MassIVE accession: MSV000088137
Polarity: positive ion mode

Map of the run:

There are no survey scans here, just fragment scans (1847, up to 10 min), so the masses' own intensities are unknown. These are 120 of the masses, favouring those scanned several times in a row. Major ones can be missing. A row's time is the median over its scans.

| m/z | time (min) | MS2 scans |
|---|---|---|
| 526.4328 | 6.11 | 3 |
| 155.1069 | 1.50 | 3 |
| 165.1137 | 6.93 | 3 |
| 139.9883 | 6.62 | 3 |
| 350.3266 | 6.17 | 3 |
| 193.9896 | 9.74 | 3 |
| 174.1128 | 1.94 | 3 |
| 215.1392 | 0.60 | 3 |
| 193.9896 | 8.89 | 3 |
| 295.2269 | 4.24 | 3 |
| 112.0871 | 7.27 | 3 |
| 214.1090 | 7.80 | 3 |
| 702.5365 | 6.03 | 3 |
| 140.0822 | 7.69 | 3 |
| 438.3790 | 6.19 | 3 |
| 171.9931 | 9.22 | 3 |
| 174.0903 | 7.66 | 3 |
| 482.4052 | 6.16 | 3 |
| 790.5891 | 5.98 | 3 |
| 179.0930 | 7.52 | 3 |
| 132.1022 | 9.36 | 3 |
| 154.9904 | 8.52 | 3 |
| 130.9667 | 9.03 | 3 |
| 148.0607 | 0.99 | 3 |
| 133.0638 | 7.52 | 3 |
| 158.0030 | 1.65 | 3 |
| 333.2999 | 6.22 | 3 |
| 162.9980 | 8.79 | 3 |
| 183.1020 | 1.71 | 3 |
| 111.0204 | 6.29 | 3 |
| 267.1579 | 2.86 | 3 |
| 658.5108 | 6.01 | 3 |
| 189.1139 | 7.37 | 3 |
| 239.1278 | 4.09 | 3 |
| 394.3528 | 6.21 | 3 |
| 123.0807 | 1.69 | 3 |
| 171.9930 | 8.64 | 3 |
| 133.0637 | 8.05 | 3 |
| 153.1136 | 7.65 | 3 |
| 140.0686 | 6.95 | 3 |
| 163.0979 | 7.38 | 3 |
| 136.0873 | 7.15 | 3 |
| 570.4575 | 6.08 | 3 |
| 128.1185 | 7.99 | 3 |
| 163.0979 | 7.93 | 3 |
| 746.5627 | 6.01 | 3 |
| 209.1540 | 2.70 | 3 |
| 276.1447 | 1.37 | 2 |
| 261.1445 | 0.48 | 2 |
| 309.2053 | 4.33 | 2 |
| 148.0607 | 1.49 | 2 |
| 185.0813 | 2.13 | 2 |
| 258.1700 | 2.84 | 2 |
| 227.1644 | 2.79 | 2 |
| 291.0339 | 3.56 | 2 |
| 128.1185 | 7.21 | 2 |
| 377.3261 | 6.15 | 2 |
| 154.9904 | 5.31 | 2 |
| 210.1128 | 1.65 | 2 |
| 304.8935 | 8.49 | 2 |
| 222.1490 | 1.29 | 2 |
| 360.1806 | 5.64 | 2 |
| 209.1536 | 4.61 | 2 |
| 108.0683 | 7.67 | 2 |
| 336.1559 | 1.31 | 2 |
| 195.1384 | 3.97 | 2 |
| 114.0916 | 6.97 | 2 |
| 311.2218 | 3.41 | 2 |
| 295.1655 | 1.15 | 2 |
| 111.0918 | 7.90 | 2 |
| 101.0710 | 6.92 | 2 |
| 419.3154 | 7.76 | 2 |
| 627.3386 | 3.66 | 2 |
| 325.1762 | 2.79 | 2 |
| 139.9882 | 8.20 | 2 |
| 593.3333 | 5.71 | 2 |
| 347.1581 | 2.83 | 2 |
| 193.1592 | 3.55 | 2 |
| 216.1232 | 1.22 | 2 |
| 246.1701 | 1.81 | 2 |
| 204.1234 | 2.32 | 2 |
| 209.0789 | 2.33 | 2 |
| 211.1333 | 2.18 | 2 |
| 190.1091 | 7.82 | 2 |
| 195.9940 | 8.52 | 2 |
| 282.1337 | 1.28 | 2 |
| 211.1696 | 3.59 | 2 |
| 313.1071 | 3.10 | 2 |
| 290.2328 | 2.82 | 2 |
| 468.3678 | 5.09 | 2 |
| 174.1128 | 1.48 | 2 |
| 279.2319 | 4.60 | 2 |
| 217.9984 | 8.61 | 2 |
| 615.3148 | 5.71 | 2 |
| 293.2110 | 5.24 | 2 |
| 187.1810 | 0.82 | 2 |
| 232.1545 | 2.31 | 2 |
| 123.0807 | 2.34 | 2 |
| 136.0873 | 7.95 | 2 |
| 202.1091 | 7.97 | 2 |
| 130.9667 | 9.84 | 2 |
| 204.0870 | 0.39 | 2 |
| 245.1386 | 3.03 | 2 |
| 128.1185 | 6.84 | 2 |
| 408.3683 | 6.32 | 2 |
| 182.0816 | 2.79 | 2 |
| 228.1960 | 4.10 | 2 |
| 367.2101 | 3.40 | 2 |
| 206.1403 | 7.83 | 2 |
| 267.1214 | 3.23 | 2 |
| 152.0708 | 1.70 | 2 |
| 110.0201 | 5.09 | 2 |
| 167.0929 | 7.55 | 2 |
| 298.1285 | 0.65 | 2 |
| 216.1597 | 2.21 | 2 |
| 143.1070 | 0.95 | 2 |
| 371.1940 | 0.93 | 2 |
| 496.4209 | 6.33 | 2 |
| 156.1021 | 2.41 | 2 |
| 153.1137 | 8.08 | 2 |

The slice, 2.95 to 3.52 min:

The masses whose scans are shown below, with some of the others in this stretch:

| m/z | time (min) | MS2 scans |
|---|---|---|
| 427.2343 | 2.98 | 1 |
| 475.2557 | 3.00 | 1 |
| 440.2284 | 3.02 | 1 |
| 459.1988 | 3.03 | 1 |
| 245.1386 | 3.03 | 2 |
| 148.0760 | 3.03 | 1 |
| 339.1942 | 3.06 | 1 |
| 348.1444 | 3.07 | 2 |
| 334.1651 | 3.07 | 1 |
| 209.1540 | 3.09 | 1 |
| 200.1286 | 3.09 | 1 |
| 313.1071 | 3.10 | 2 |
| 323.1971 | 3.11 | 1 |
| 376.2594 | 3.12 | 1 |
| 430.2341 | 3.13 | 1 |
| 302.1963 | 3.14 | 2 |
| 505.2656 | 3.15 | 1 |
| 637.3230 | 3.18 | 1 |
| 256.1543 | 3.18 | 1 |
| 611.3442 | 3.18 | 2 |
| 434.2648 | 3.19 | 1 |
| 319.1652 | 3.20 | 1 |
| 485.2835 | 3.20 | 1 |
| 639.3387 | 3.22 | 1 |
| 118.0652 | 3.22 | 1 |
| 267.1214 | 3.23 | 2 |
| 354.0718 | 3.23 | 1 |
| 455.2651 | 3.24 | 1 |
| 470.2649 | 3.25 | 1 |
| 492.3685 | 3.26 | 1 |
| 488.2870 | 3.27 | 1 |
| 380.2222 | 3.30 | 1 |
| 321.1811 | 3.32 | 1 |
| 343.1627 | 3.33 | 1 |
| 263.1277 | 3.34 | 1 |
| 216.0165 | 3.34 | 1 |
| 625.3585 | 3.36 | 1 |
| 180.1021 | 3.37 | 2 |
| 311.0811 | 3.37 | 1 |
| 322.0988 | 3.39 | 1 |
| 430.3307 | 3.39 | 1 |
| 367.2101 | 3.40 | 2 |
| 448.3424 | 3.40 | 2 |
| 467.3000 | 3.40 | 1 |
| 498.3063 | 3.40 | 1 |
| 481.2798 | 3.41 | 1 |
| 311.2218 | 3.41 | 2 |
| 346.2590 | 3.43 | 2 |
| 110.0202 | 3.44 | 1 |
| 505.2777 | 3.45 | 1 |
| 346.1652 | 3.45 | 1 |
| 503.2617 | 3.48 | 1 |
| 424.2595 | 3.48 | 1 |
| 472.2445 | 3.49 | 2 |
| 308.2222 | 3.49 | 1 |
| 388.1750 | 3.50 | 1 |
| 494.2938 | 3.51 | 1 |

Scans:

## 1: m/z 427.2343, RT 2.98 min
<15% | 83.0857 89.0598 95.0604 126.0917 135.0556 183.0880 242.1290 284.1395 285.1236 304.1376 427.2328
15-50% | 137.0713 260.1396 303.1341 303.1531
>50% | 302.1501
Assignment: Ion formula probably C23H31N4O4+. (p = 0.59).
Annotated peaks:
  427.2328 = precursor
  303.1341 = C16H19N2O4+ (C7H12N2 lost)
  302.1501 = C16H20N3O3+ (C7H11NO lost)
  285.1236 = C16H17N2O3+ (C7H14N2O lost)
  284.1395 = C16H18N3O2+ (C7H13NO2 lost)
  260.1396 = C14H18N3O2+ (C9H13NO2 lost)
  242.1290 = C14H16N3O+ (C9H15NO3 lost)
  183.0880 = C7H11N4O2+
  137.0713 = C7H9N2O+
  135.0556 = C7H7N2O+
  126.0917 = C7H12NO+
  95.0604 = C5H7N2+
  83.0857 = C6H11+

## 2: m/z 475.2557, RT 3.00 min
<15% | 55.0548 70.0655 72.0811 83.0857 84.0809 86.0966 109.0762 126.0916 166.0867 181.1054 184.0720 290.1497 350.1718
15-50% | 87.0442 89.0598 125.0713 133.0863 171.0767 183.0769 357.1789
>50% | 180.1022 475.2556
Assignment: Ion formula probably C24H35N4O6+. This ion alone may not settle the call. (p = 0.60).
Annotated peaks:
  475.2556 = precursor
  350.1718 = C17H24N3O5+ (C7H11NO lost)
  290.1497 = C15H20N3O3+ (C9H15NO3 lost)
  184.0720 = C7H10N3O3+
  183.0769 = C8H11N2O3+
  180.1022 = C10H14NO2+
  171.0767 = C7H11N2O3+
  166.0867 = C9H12NO2+
  126.0916 = C7H12NO+
  125.0713 = C6H9N2O+
  109.0762 = C6H9N2+
  87.0442 = C4H7O2+
  86.0966 = C5H12N+
  84.0809 = C5H10N+
  83.0857 = C6H11+
  72.0811 = C4H10N+
  70.0655 = C4H8N+
  55.0548 = C4H7+

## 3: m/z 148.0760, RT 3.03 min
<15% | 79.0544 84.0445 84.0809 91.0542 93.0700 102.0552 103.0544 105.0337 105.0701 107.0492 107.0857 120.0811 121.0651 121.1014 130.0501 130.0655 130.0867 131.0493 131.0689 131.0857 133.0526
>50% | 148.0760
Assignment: C9H10NO+; most likely C9H9NO as [M+H]+. No structure assigned. (p = 0.97).
Annotated peaks:
  148.0760 = precursor
  133.0526 = C8H7NO+•
  131.0493 = C9H7O+ (NH3 lost)
  130.0655 = C9H8N+ (H2O lost)
  121.0651 = C8H9O+ (HCN lost)
  120.0811 = C8H10N+ (CO lost)
  107.0492 = C7H7O+ (C2H3N lost)
  105.0701 = C8H9+ (HNCO lost)
  105.0337 = C7H5O+ (C2H5N lost)
  103.0544 = C8H7+ (CH3NO lost)
  93.0700 = C7H9+ (C2HNO lost)
  91.0542 = C7H7+ (C2H3NO lost)
  84.0445 = C4H6NO+ (C5H4 lost)
  79.0544 = C6H7+ (C3H3NO lost)
Candidates for C9H9NO [M+H]+, with the chance of each:
  0.12 3-methyl-2-oxindole, CC1C(O)=Nc2ccccc21
  0.88 not listed

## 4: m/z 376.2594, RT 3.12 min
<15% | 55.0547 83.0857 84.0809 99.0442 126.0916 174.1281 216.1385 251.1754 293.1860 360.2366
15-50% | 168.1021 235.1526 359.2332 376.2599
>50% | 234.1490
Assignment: C21H34N3O3+; most likely C21H33N3O3 as [M+H]+. No structure assigned. (p = 0.91).
Annotated peaks:
  376.2599 = precursor
  359.2332 = C21H31N2O3+ (NH3 lost)
  293.1860 = C16H25N2O3+ (C5H9N lost)
  251.1754 = C14H23N2O2+ (C7H11NO lost)
  234.1490 = C14H20NO2+ (C7H14N2O lost)
  216.1385 = C14H18NO+ (C7H16N2O2 lost)
  174.1281 = C12H16N+
  168.1021 = C9H14NO2+
  126.0916 = C7H12NO+
  99.0442 = C5H7O2+
  84.0809 = C5H10N+
  83.0857 = C6H11+
  55.0547 = C4H7+

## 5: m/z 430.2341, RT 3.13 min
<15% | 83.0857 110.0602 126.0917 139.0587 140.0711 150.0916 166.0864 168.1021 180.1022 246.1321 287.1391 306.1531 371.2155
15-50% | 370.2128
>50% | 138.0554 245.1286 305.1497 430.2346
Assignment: C23H32N3O5+; most likely C23H31N3O5 as [M+H]+. No structure assigned. (p = 0.84).
Annotated peaks:
  430.2346 = precursor
  370.2128 = C21H28N3O3+ (C2H4O2 lost)
  305.1497 = C16H21N2O4+ (C7H11NO lost)
  287.1391 = C16H19N2O3+ (C7H13NO2 lost)
  245.1286 = C14H17N2O2+ (C9H15NO3 lost)
  180.1022 = C10H14NO2+
  168.1021 = C9H14NO2+
  166.0864 = C9H12NO2+
  150.0916 = C9H12NO+
  140.0711 = C7H10NO2+
  138.0554 = C7H8NO2+
  126.0917 = C7H12NO+
  110.0602 = C6H8NO+
  83.0857 = C6H11+

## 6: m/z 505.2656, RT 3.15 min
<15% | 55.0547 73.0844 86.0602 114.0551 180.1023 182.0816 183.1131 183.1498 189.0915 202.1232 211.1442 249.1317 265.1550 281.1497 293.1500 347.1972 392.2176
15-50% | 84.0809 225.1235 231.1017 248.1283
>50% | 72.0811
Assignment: C25H37N4O7+; most likely C25H36N4O7 as [M+H]+. No structure assigned. (p = 0.92).
Annotated peaks:
  392.2176 = C20H30N3O5+ (C5H7NO2 lost)
  347.1972 = C19H27N2O4+ (C6H10N2O3 lost)
  293.1500 = C15H21N2O4+
  281.1497 = C14H21N2O4+
  265.1550 = C14H21N2O3+
  248.1283 = C14H18NO3+
  231.1017 = C14H15O3+
  225.1235 = C11H17N2O3+
  211.1442 = C11H19N2O2+
  202.1232 = C13H16NO+
  189.0915 = C12H13O2+
  183.1498 = C10H19N2O+
  183.1131 = C9H15N2O2+
  182.0816 = C9H12NO3+
  180.1023 = C10H14NO2+
  114.0551 = C5H8NO2+
  86.0602 = C4H8NO+
  84.0809 = C5H10N+
  72.0811 = C4H10N+
  55.0547 = C4H7+
Candidates for C25H36N4O7 [M+H]+, with the chance of each:
  0.15 CC(=O)NC(C)C(=O)NC1C(=O)NC(C(C)C)C(=O)NC(C(=O)O)Cc2ccc(cc2)OC1C(C)C (in silico)
  0.85 not listed

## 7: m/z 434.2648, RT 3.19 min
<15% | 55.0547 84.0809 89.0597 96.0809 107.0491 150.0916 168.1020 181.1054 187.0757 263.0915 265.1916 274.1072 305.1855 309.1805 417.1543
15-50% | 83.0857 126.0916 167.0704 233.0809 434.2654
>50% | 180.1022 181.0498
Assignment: Ion formula probably C23H36N3O5+. (p = 0.84).
Annotated peaks:
  434.2654 = precursor
  309.1805 = C16H25N2O4+ (C7H11NO lost)
  305.1855 = C17H25N2O3+ (C6H11NO2 lost)
  274.1072 = C15H16NO4+ (C8H20N2O lost)
  265.1916 = C15H25N2O2+ (C8H11NO3 lost)
  263.0915 = C14H15O5+ (C9H21N3 lost)
  233.0809 = C13H13O4+
  187.0757 = C12H11O2+
  181.0498 = C9H9O4+
  180.1022 = C10H14NO2+
  168.1020 = C9H14NO2+
  167.0704 = C9H11O3+
  150.0916 = C9H12NO+
  126.0916 = C7H12NO+
  107.0491 = C7H7O+
  96.0809 = C6H10N+
  84.0809 = C5H10N+
  83.0857 = C6H11+
  55.0547 = C4H7+
Candidates for C23H35N3O5 [M+H]+, with the chance of each:
  0.14 Methyl N-formylnorleucylleucylphenylalaninate, CCCCC(NC=O)C(=O)NC(CC(C)C)C(=O)NC(Cc1ccccc1)C(=O)OC
  0.04 COc1ccc(C(CNC(=O)CNC(=O)C2CCCCC2)N2CCOCC2)cc1OC
  0.03 CCC(=O)Nc1ccc2c(c1)C(=O)N(C)CC(OC)C(C)CN(C(=O)CC)C(C)CO2
  0.79 not listed

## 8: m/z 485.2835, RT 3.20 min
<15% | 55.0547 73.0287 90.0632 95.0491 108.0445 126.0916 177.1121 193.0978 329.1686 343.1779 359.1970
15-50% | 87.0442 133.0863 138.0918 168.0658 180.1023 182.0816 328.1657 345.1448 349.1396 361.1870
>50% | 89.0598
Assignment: Small ions: 168.0658 C8H10NO3+, 138.0918 C8H12NO+, 133.0863 C6H13O3+, 126.0916 C7H12NO+, 108.0445 C6H6NO+, 95.0491 C6H7O+, 89.0598 C4H9O2+, 87.0442 C4H7O2+, 73.0287 C3H5O2+, 55.0547 C4H7+. Possible markers: 133.0863 (polyethylene glycol unit), 89.0598 (polyethylene glycol unit).

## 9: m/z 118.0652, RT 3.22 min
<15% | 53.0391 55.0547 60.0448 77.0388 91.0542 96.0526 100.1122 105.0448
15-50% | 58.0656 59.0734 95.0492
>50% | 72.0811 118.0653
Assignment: Composition C8H8N+; not identified further.

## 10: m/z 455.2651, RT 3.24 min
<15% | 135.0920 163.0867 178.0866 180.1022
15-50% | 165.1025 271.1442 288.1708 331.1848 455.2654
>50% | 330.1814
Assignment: Composition C25H35N4O4+; not identified further. (p = 0.91).
Annotated peaks:
  455.2654 = precursor
  330.1814 = C18H24N3O3+ (C7H11NO lost)
  288.1708 = C16H22N3O2+ (C9H13NO2 lost)
  271.1442 = C16H19N2O2+ (C9H16N2O2 lost)
  180.1022 = C10H14NO2+
  178.0866 = C10H12NO2+
  165.1025 = C9H13N2O+
  163.0867 = C9H11N2O+
  135.0920 = C8H11N2+

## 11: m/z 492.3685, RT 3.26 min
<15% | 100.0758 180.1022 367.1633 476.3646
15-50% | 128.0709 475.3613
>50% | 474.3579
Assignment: C29H50NO5+; most likely C29H49NO5 as [M+H]+. No structure assigned. (p = 0.88). Class: Steroids and steroid derivatives.
Annotated peaks:
  474.3579 = C29H48NO4+ (H2O lost)
  180.1022 = C10H14NO2+
  128.0709 = C6H10NO2+
  100.0758 = C5H10NO+

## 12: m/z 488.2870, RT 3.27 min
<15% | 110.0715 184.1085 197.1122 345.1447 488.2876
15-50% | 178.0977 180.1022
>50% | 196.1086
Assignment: Formula candidates: C25H38N5O5+, score 0.17. Small ions: 110.0715 C5H8N3+.

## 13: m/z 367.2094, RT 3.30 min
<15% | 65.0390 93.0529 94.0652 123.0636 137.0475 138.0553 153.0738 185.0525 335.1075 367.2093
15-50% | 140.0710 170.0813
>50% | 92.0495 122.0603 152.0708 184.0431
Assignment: Ion formula probably C18H32NaO6+. A better scan would help confirm this. Much of the strong signal is not assigned to this ion.

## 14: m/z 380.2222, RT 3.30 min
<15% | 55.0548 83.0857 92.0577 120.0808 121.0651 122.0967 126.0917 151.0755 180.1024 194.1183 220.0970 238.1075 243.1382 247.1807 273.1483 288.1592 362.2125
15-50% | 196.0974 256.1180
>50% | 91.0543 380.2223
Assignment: [M+H]+ of C24H29NO3, probably donepezil, COc1cc2c(cc1OC)C(=O)C(CC1CCN(Cc3ccccc3)CC1)C2. (p = 0.77).
Annotated peaks:
  380.2223 = precursor
  362.2125 = C24H28NO2+ (H2O lost)
  288.1592 = C17H22NO3+ (*N1CCC(CC2Cc3cc(OC)c(OC)cc3C2=O)CC1)
  273.1483 = C17H21O3+ (C7H9N lost)
  243.1382 = C16H19O2+ (C8H11NO lost)
  220.0970 = C12H14NO3+ (C12H16 lost)
  196.0974 = C10H14NO3+ (C14H16 lost)
  194.1183 = C11H16NO2+ (C13H14O lost)
  180.1024 = C10H14NO2+
  151.0755 = C9H11O2+
  126.0917 = C7H12NO+
  122.0967 = C8H12N+
  121.0651 = C8H9O+ methoxybenzyl
  120.0808 = C8H10N+
  91.0543 = C7H7+ benzyl/tropylium
  83.0857 = C6H11+
  55.0548 = C4H7+
Candidates for C24H29NO3 [M+H]+, with the chance of each:
  0.77 donepezil, COc1cc2c(cc1OC)C(=O)C(CC1CCN(Cc3ccccc3)CC1)C2
  0.23 not listed

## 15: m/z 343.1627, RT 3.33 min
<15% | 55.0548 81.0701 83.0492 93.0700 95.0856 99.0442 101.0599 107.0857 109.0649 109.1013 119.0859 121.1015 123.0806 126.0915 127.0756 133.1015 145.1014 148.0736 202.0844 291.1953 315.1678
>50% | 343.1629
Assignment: Ion formula probably C17H24N2NaO4+. A better scan would help confirm this. (p = 0.81).
Annotated peaks:
  343.1629 = precursor
  315.1678 = C16H24N2NaO3+ (CO lost)
  202.0844 = C10H13NNaO2+ (C7H11NO2 lost)
  148.0736 = C7H11NNaO+ (C10H13NO3 lost)
  145.1014 = C11H13+ (C6H11N2NaO4 lost)
  133.1015 = C10H13+
  127.0756 = C7H11O2+
  126.0915 = C7H12NO+
  123.0806 = C8H11O+
  121.1015 = C9H13+
  119.0859 = C9H11+
  109.1013 = C8H13+
  109.0649 = C7H9O+
  107.0857 = C8H11+
  101.0599 = C5H9O2+
  99.0442 = C5H7O2+
  95.0856 = C7H11+
  93.0700 = C7H9+
  83.0492 = C5H7O+
  81.0701 = C6H9+
  55.0548 = C4H7+

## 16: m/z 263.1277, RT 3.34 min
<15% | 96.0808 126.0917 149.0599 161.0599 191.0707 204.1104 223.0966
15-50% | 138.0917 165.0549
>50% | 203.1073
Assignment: C15H19O4+; most likely C15H18O4 as [M+H]+. No structure assigned. (p = 0.75).
Annotated peaks:
  223.0966 = C12H15O4+ (C3H4 lost)
  203.1073 = C13H15O2+ (C2H4O2 lost)
  191.0707 = C11H11O3+ (C4H8O lost)
  165.0549 = C9H9O3+ (C6H10O lost)
  161.0599 = C10H9O2+ (C5H10O2 lost)
  149.0599 = C9H9O2+ (C6H10O2 lost)

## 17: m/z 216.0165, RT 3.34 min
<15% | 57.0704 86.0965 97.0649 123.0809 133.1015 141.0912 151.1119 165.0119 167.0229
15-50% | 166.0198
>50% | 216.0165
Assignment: No confident match or formula.

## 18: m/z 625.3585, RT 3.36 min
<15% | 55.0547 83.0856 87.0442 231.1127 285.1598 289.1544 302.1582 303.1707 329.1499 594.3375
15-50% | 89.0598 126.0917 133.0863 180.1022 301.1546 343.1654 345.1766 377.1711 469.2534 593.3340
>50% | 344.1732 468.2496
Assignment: Ion formula probably C34H49N4O7+. A better scan would help confirm this. (p = 0.78).
Annotated peaks:
  593.3340 = C33H45N4O6+ (CH4O lost)
  468.2496 = C26H34N3O5+ (C8H15NO2 lost)
  377.1711 = C19H25N2O6+
  344.1732 = C19H24N2O4+•
  343.1654 = C19H23N2O4+
  329.1499 = C18H21N2O4+
  303.1707 = C17H23N2O3+
  301.1546 = C17H21N2O3+
  289.1544 = C16H21N2O3+
  285.1598 = C17H21N2O2+
  231.1127 = C13H15N2O2+
  180.1022 = C10H14NO2+
  126.0917 = C7H12NO+
  87.0442 = C4H7O2+
  83.0856 = C6H11+
  55.0547 = C4H7+

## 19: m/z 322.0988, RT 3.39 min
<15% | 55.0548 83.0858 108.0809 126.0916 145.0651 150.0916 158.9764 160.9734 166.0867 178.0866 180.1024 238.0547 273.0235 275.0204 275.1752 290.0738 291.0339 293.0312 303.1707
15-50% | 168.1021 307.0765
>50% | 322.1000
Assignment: Ion formula probably C15H14F2N3O3+. A better scan would help confirm this. (p = 0.70).
Annotated peaks:
  322.1000 = precursor
  307.0765 = C14H11F2N3O3+•
  290.0738 = C14H10F2N3O2+ (CH4O lost)
  178.0866 = C10H12NO2+ (C5H2F2N2O lost)
  150.0916 = C9H12NO+ (C6H2F2N2O2 lost)
  145.0651 = C10H9O+ (C5H5F2N3O2 lost)
  126.0916 = C7H12NO+ (C8H2F2N2O2 lost)
  108.0809 = C7H10N+
  83.0858 = C6H11+
  55.0548 = C4H7+

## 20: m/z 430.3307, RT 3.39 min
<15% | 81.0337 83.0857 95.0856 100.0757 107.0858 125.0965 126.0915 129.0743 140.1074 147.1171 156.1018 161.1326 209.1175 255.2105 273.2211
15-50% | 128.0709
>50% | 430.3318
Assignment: C27H44NO3+; most likely C27H43NO3 as [M+H]+. No structure assigned. (p = 0.90).
Annotated peaks:
  430.3318 = precursor
  273.2211 = C19H29O+ (C8H15NO2 lost)
  255.2105 = C19H27+ (C8H17NO3 lost)
  209.1175 = C12H17O3+
  161.1326 = C12H17+
  156.1018 = C8H14NO2+
  147.1171 = C11H15+
  140.1074 = C8H14NO+
  128.0709 = C6H10NO2+
  126.0915 = C7H12NO+
  125.0965 = C8H13O+
  107.0858 = C8H11+
  100.0757 = C5H10NO+
  95.0856 = C7H11+
  83.0857 = C6H11+
  81.0337 = C5H5O+

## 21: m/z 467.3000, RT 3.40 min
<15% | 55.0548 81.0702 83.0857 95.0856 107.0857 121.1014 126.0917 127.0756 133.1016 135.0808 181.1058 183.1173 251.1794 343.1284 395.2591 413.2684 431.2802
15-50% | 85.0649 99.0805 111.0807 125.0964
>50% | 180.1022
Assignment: Ion formula probably C26H43O7+. This ion alone may not settle the call. (p = 0.78).
Annotated peaks:
  431.2802 = C26H39O5+ (2 H2O lost)
  413.2684 = C26H37O4+ (3 H2O lost)
  395.2591 = C26H35O3+
  251.1794 = C19H23+
  183.1173 = C14H15+
  135.0808 = C9H11O+
  133.1016 = C10H13+
  127.0756 = C7H11O2+
  125.0964 = C8H13O+
  121.1014 = C9H13+
  111.0807 = C7H11O+
  107.0857 = C8H11+
  99.0805 = C6H11O+
  95.0856 = C7H11+
  85.0649 = C5H9O+
  83.0857 = C6H11+
  81.0702 = C6H9+
  55.0548 = C4H7+

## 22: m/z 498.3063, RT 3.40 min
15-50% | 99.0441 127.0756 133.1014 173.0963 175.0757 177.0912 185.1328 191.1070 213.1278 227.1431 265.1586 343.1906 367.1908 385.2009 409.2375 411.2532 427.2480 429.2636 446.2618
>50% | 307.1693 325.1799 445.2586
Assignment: C26H44NO8+; most likely C26H40O8 as [M+NH4]+. No structure assigned. (p = 0.79).
Annotated peaks:
  445.2586 = C26H37O6+ (2 H2O + NH3 lost)
  427.2480 = C26H35O5+
  409.2375 = C26H33O4+
  385.2009 = C23H29O5+
  367.1908 = C23H27O4+
  265.1586 = C19H21O+
  227.1431 = C16H19O+
  213.1278 = C15H17O+
  191.1070 = C12H15O2+
  185.1328 = C14H17+
  177.0912 = C11H13O2+
  175.0757 = C11H11O2+
  173.0963 = C12H13O+
  133.1014 = C10H13+
  127.0756 = C7H11O2+
  99.0441 = C5H7O2+

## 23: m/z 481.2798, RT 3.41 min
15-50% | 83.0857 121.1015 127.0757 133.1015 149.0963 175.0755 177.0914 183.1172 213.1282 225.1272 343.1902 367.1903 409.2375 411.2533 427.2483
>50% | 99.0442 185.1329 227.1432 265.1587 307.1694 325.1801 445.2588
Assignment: Elutes with scan 22, and the two masses fit one molecule, C26H40O8, as [M+NH4]+ there and [M+H]+ here. That would make the ion C26H41O8+.
Annotated peaks:
  445.2588 = C26H37O6+ (2 H2O lost)
  427.2483 = C26H35O5+ (3 H2O lost)
  409.2375 = C26H33O4+
  367.1903 = C23H27O4+
  227.1432 = C16H19O+
  225.1272 = C16H17O+
  213.1282 = C15H17O+
  185.1329 = C14H17+
  183.1172 = C14H15+
  177.0914 = C11H13O2+
  175.0755 = C11H11O2+
  149.0963 = C10H13O+
  133.1015 = C10H13+
  127.0757 = C7H11O2+
  121.1015 = C9H13+
  99.0442 = C5H7O2+
  83.0857 = C6H11+

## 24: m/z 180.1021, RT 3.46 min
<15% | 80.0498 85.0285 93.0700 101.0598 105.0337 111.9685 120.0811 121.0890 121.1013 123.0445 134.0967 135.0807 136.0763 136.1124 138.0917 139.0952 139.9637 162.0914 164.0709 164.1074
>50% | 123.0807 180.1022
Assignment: Composition C10H14NO2+; not identified further. (p = 1.00).
Annotated peaks:
  180.1022 = precursor
  164.0709 = C9H10NO2+ (CH4 lost)
  162.0914 = C10H12NO+ (H2O lost)
  138.0917 = C8H12NO+ (C2H2O lost)
  136.1124 = C9H14N+ (CO2 lost)
  136.0763 = C8H10NO+ (C2H4O lost)
  135.0807 = C9H11O+ (CH3NO lost)
  134.0967 = C9H12N+ (CH2O2 lost)
  123.0807 = C8H11O+ (C2H3NO lost)
  123.0445 = C7H7O2+ (C3H7N lost)
  121.1013 = C9H13+ (CHNO2 lost)
  120.0811 = C8H10N+ (C2H4O2 lost)
  105.0337 = C7H5O+ (C3H9NO lost)
  101.0598 = C5H9O2+ (C5H5N lost)
  93.0700 = C7H9+ (C3H5NO2 lost)
  85.0285 = C4H5O2+ (C6H9N lost)
  80.0498 = C5H6N+ (C5H8O2 lost)

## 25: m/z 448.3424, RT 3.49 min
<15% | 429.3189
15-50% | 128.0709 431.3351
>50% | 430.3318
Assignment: Composition C27H46NO4+; not identified further. (p = 1.00). Class: Steroids and steroid derivatives.
Annotated peaks:
  430.3318 = C27H44NO3+ (H2O lost)
  128.0709 = C6H10NO2+

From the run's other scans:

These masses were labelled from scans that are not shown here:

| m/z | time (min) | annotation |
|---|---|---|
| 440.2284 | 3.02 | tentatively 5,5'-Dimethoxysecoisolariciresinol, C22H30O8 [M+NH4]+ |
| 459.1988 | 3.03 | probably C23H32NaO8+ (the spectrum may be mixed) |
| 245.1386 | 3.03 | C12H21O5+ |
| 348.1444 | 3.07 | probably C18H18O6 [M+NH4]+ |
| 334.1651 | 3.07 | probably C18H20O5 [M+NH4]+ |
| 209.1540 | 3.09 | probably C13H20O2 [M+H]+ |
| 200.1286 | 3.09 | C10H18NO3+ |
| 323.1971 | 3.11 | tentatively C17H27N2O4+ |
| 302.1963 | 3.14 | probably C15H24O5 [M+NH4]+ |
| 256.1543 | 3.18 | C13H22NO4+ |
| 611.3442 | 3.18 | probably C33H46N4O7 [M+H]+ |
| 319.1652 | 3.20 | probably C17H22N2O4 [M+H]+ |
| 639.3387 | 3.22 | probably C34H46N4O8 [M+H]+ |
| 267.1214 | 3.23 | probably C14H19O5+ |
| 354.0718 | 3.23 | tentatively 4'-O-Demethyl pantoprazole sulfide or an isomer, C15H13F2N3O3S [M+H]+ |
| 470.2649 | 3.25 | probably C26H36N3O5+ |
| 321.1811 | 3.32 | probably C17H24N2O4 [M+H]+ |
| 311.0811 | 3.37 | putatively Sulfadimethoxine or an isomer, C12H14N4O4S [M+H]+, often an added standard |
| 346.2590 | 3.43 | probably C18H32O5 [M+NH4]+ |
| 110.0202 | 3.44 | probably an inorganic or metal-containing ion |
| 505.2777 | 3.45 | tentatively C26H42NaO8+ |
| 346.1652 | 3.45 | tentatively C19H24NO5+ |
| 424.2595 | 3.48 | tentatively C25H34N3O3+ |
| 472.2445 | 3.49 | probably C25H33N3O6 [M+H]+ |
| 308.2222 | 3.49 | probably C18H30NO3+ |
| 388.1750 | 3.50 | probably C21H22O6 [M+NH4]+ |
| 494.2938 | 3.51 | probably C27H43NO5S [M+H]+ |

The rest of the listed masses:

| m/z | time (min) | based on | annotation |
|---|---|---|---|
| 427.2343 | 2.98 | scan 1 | tentatively C23H31N4O4+ |
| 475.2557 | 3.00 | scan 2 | tentatively C24H35N4O6+ |
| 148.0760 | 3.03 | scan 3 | probably C9H9NO [M+H]+ |
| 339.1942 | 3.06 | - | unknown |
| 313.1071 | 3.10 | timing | probably [M+H-H2O]+ of the molecule that gives 348.1444 (C18H18O6) |
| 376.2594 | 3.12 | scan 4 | probably C21H33N3O3 [M+H]+ |
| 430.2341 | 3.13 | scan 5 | probably C23H31N3O5 [M+H]+ |
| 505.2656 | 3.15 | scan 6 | probably C25H36N4O7 [M+H]+ |
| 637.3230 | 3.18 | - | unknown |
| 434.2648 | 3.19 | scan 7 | tentatively C23H36N3O5+ |
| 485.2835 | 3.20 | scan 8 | unknown |
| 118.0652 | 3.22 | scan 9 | probably C8H8N+ |
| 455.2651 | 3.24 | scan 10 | C25H35N4O4+ |
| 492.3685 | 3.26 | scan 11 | probably C29H49NO5 [M+H]+ |
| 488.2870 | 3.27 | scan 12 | unknown |
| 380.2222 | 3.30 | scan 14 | likely donepezil, C24H29NO3 [M+H]+ |
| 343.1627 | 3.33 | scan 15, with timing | probably [M+Na]+ of the molecule that gives 321.1811 (C17H24N2O4) |
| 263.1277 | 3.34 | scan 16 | probably C15H18O4 [M+H]+ |
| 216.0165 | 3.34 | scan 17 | unknown |
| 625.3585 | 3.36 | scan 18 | tentatively C34H49N4O7+ |
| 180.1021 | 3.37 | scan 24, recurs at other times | C10H14NO2+ (perhaps background, or a peak's tail) |
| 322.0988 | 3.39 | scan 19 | tentatively C15H14F2N3O3+ |
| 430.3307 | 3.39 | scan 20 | probably C27H43NO3 [M+H]+ |
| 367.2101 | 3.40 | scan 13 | tentatively C18H32NaO6+ (the spectrum may be mixed) |
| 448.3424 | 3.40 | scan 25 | C27H46NO4+ |
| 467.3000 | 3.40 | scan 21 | tentatively C26H43O7+ |
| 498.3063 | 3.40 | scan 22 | probably C26H40O8 [M+NH4]+ |
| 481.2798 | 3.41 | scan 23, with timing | probably [M+H]+ of the molecule that gives 498.3063 (C26H40O8) |
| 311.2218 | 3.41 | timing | probably [M+H-H2O]+ of the molecule that gives 346.2590 (C18H32O5) |
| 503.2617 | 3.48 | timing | probably [M+Na]+ of the molecule that gives 498.3063 (C26H40O8) |

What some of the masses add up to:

- At 3.07 min, 2 masses probably come from one molecule, C18H18O6: 348.1444 [M+NH4]+ and 313.1071 [M+H-H2O]+.
- At 3.32 min, 2 masses probably come from one molecule, C17H24N2O4: 321.1811 [M+H]+ and 343.1627 [M+Na]+.
- At 3.40 min, 3 masses probably come from one molecule, C26H40O8: 498.3063 [M+NH4]+, 481.2798 [M+H]+ and 503.2617 [M+Na]+.
- At 3.43 min, 2 masses probably come from one molecule, C18H32O5: 346.2590 [M+NH4]+ and 311.2218 [M+H-H2O]+.